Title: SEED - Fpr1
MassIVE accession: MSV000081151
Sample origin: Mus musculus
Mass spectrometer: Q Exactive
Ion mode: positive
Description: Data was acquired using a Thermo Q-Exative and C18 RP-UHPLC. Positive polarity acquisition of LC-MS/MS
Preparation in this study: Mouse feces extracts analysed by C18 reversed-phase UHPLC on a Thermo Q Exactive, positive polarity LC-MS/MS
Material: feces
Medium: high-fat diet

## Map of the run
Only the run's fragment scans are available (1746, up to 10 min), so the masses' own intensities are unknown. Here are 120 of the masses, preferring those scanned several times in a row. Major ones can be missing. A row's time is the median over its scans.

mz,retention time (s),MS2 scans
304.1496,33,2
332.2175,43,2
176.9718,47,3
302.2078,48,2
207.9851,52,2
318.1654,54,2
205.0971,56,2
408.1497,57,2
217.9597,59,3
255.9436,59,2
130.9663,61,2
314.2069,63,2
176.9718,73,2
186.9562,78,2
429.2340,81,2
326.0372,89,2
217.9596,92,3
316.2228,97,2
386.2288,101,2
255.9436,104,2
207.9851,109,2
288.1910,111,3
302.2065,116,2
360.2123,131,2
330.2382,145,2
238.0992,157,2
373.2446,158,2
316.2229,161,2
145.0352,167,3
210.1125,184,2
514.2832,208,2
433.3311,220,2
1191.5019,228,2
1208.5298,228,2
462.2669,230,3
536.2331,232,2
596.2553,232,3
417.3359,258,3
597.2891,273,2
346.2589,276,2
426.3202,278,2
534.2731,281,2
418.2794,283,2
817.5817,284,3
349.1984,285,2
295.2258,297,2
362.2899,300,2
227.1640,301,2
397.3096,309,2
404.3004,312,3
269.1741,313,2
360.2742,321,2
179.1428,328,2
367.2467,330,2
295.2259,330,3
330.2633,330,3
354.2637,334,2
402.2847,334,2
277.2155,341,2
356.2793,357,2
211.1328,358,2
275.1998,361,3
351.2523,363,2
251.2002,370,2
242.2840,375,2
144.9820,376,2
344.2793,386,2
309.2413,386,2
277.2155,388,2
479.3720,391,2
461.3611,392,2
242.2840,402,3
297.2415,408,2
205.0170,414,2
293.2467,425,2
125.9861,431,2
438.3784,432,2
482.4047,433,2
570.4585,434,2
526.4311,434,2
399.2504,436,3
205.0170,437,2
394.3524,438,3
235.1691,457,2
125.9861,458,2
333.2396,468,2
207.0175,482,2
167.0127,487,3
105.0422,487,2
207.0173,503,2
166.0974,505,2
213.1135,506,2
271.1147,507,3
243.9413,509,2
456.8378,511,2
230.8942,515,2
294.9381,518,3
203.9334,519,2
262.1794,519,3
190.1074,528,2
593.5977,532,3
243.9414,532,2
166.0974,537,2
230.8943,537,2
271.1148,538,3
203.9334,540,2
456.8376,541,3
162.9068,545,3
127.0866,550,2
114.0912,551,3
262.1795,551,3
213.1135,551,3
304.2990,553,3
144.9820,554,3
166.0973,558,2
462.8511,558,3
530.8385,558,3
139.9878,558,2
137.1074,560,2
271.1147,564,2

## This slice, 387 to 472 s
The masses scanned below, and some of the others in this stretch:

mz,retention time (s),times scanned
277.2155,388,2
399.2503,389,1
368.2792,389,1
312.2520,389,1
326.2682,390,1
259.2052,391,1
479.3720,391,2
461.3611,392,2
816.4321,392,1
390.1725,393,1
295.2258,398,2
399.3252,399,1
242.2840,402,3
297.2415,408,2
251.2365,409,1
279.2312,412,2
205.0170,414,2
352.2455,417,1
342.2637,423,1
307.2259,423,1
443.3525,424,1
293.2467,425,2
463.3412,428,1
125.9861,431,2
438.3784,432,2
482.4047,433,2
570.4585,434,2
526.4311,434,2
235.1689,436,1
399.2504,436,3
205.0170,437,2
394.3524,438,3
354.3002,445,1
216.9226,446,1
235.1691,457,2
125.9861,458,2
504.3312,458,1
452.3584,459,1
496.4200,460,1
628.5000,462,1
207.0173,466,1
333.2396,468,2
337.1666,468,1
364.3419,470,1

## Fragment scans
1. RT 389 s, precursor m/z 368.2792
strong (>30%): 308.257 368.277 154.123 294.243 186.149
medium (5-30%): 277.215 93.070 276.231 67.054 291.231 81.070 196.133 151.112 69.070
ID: The ion is C21H38NO4+.
Peak assignments: 67.054 C5H7+; 69.070 C5H9+; 81.070 C6H9+; 93.070 C7H9+; 151.112 C10H15O+; 154.123 C9H16NO+; 186.149 C10H20NO2+; 196.133 C11H18NO2+; 276.231 C18H30NO+ (loss of C3H8O3); 291.231 C19H31O2+ (loss of C2H7NO2); 294.243 C18H32NO2+ (loss of C3H6O2); 308.257 C19H34NO2+ (loss of C2H4O2); 368.277 precursor

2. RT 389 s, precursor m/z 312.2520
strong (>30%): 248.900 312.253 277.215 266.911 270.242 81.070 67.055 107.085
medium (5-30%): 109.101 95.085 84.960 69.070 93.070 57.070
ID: Tentative composition C18H34NO3+.
Peak assignments: 57.070 C4H9+; 67.055 C5H7+; 69.070 C5H9+; 81.070 C6H9+; 93.070 C7H9+; 95.085 C7H11+; 107.085 C8H11+; 109.101 C8H13+; 270.242 C16H32NO2+ (loss of C2H2O); 277.215 C18H29O2+ (loss of H2O + NH3); 312.253 precursor

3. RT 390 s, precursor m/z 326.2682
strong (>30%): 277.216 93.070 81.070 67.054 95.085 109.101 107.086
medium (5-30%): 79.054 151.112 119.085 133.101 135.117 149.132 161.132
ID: The ion is C19H36NO3+.
Peak assignments: 67.054 C5H7+; 79.054 C6H7+; 81.070 C6H9+; 93.070 C7H9+; 95.085 C7H11+; 107.086 C8H11+; 109.101 C8H13+; 119.085 C9H11+; 133.101 C10H13+; 135.117 C10H15+; 149.132 C11H17+; 151.112 C10H15O+; 161.132 C12H17+; 277.216 C18H29O2+

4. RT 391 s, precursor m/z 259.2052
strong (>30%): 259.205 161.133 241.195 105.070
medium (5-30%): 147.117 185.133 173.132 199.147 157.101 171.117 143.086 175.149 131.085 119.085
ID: The ion is C18H27O+.
Peak assignments: 105.070 C8H9+; 119.085 C9H11+; 131.085 C10H11+; 143.086 C11H11+; 147.117 C11H15+; 157.101 C12H13+; 161.133 C12H17+ (loss of C6H10O); 171.117 C13H15+ (loss of C5H12O); 173.132 C13H17+ (loss of C5H10O); 175.149 C13H19+ (loss of C5H8O); 185.133 C14H17+ (loss of C4H10O); 199.147 C15H19+ (loss of C3H8O); 241.195 C18H25+ (loss of H2O); 259.205 precursor

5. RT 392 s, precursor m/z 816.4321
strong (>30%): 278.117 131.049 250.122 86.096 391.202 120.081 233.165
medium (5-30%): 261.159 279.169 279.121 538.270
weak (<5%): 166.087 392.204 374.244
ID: C48H58N5O7+; most likely C48H57N5O7 as [M+H]+. No structure assigned.
Peak assignments: 86.096 C5H12N+; 120.081 C8H10N+; 131.049 C9H7O+; 233.165 C14H21N2O+; 250.122 C17H16NO+; 261.159 C15H21N2O2+; 278.117 C18H16NO2+; 391.202 C24H27N2O3+; 538.270 C33H36N3O4+
Chance of each structure for C48H57N5O7 [M+H]+: CC(C)CC(NC(=O)C(Cc1ccccc1)NC(=O)C(CC(C)C)NC(=O)C(Cc1ccccc1)NC(=O)C=Cc1ccccc1)C(=O)NC(Cc1ccccc1)C(=O)O (in silico) (0.18); none of these (0.82)

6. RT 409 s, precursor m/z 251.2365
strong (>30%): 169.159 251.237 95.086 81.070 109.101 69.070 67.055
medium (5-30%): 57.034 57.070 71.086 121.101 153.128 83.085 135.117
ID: The ion is C17H31O+.
Peak assignments: 57.034 C3H5O+; 57.070 C4H9+; 67.055 C5H7+; 69.070 C5H9+; 71.086 C5H11+; 81.070 C6H9+; 83.085 C6H11+; 95.086 C7H11+; 109.101 C8H13+; 121.101 C9H13+; 135.117 C10H15+; 153.128 C10H17O+ (loss of C7H14); 169.159 C11H21O+ (loss of C6H10); 251.237 precursor

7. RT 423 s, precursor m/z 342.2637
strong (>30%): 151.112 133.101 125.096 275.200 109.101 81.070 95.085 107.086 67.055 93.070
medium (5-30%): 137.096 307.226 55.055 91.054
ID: The ion is C19H36NO4+.
Peak assignments: 55.055 C4H7+; 67.055 C5H7+; 81.070 C6H9+; 91.054 C7H7+; 93.070 C7H9+; 95.085 C7H11+; 107.086 C8H11+; 109.101 C8H13+; 125.096 C8H13O+; 133.101 C10H13+; 137.096 C9H13O+; 151.112 C10H15O+; 275.200 C18H27O2+; 307.226 C19H31O3+ (loss of H2O + NH3)

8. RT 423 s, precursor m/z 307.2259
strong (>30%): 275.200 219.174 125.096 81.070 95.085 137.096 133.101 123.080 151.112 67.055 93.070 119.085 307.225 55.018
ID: The ion is C19H31O3+.
Peak assignments: 55.018 C3H3O+; 67.055 C5H7+; 81.070 C6H9+; 93.070 C7H9+; 95.085 C7H11+; 119.085 C9H11+; 123.080 C8H11O+; 125.096 C8H13O+; 133.101 C10H13+; 137.096 C9H13O+; 151.112 C10H15O+; 219.174 C15H23O+ (loss of C4H8O2); 275.200 C18H27O2+ (loss of CH4O); 307.225 precursor

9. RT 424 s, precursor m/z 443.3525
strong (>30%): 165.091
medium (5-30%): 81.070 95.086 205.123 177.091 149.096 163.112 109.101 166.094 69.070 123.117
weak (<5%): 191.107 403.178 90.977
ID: The ion is C29H47O3+.
Peak assignments: 69.070 C5H9+; 81.070 C6H9+; 95.086 C7H11+; 109.101 C8H13+; 123.117 C9H15+; 149.096 C10H13O+; 163.112 C11H15O+; 165.091 C10H13O2+; 177.091 C11H13O2+; 205.123 C13H17O2+
Chance of each structure: 13'-carboxy-alpha-tocopherol, Cc1c(C)c2c(c(C)c1O)CCC(C)(CCCC(C)CCCC(C)CCCC(C)C(=O)O)O2 as [M+H-H2O]+ (0.09); CC(C=O)=CCCC(C)CCCC(C)CCCC1(C)CCc2c(C)c(O)c(C)c(C)c2O1 as [M+H]+ (in silico) (0.03); none of these (0.88)

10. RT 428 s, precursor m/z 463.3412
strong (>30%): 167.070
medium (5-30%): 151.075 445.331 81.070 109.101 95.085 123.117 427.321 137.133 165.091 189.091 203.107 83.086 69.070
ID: The ion is C28H47O5+.
Peak assignments: 69.070 C5H9+; 81.070 C6H9+; 83.086 C6H11+; 95.085 C7H11+; 109.101 C8H13+; 123.117 C9H15+; 137.133 C10H17+; 151.075 C9H11O2+; 165.091 C10H13O2+; 167.070 C9H11O3+; 189.091 C12H13O2+; 203.107 C13H15O2+; 427.321 C28H43O3+ (loss of 2 H2O); 445.331 C28H45O4+ (loss of H2O)

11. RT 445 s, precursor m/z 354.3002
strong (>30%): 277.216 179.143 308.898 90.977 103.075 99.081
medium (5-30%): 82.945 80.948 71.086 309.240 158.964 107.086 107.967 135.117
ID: The ion is C21H40NO3+.
Peak assignments: 71.086 C5H11+; 99.081 C6H11O+; 103.075 C5H11O2+; 107.086 C8H11+; 135.117 C10H15+; 179.143 C12H19O+; 277.216 C18H29O2+

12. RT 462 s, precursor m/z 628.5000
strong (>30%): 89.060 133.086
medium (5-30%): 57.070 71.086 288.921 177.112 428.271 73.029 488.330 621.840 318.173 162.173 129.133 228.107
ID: Tentatively CCCCCCCCCCCCCCOCCOCCOCCOCCOCCOCCOCCOCCOCCO or a related isomer (C32H66O10, [M+NH4]+).
Peak assignments: 57.070 C4H9+; 71.086 C5H11+; 73.029 C3H5O2+; 89.060 C4H9O2+; 133.086 C6H13O3+; 177.112 C8H17O4+

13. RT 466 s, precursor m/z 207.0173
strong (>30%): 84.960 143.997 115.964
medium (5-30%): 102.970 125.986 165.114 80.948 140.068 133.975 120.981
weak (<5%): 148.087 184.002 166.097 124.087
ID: Reads as inorganic or metal-containing ion.

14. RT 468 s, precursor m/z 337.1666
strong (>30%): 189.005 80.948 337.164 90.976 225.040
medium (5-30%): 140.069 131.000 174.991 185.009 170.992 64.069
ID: Reads as metal adduct ion. A better scan would help confirm this.

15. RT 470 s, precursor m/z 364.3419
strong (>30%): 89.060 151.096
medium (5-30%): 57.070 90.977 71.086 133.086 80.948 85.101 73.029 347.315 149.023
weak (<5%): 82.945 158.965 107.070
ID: Tentatively 2-[2-(2-tetradecoxyethoxy)ethoxy]ethanol, CCCCCCCCCCCCCCOCCOCCOCCO or a related isomer (C20H42O4, [M+NH4]+).
Peak assignments: 57.070 C4H9+; 71.086 C5H11+; 73.029 C3H5O2+; 85.101 C6H13+; 151.096 C6H15O4+; 347.315 C20H43O4+ (loss of NH3)

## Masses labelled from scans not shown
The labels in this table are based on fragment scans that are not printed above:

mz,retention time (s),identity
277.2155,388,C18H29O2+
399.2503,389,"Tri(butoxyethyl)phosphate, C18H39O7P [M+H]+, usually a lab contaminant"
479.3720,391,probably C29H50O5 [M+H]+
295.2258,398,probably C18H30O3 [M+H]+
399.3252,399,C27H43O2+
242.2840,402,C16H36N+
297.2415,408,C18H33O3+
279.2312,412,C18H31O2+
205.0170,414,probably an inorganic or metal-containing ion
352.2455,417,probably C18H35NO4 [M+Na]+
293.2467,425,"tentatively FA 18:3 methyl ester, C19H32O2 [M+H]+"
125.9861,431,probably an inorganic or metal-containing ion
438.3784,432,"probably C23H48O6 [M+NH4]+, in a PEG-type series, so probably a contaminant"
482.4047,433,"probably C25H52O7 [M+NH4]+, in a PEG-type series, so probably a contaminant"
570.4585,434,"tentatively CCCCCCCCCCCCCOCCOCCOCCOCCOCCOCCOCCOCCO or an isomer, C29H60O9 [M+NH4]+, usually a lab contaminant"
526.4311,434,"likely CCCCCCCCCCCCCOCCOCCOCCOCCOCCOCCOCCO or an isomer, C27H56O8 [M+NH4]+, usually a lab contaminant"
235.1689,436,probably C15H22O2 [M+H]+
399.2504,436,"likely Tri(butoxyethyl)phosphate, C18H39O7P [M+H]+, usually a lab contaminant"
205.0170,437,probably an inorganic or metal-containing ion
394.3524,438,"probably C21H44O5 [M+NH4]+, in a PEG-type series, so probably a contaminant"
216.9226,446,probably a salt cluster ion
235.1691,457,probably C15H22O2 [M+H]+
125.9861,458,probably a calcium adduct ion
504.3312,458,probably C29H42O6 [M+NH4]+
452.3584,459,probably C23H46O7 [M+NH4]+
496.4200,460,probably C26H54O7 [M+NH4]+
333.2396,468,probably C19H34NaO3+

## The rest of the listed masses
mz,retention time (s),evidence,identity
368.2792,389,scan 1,C21H38NO4+
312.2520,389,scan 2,tentatively C18H34NO3+
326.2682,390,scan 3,C19H36NO3+
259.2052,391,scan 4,C18H27O+
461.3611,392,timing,probably [M+H-H2O]+ of the molecule that gives 479.3720 (C29H50O5)
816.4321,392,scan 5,probably C48H57N5O7 [M+H]+
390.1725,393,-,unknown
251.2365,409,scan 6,C17H31O+
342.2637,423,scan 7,C19H36NO4+
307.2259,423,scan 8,C19H31O3+
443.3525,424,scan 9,C29H47O3+
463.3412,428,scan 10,C28H47O5+
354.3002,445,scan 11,C21H40NO3+
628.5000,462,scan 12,"tentatively CCCCCCCCCCCCCCOCCOCCOCCOCCOCCOCCOCCOCCOCCO or an isomer, C32H66O10 [M+NH4]+, usually a lab contaminant"
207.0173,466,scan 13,probably an inorganic or metal-containing ion
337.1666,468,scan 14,probably a metal adduct ion
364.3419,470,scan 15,"tentatively 2-[2-(2-tetradecoxyethoxy)ethoxy]ethanol or an isomer, C20H42O4 [M+NH4]+, usually a lab contaminant"

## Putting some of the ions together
- At 391 s, 2 masses probably come from one molecule, C29H50O5: 479.3720 [M+H]+ and 461.3611 [M+H-H2O]+.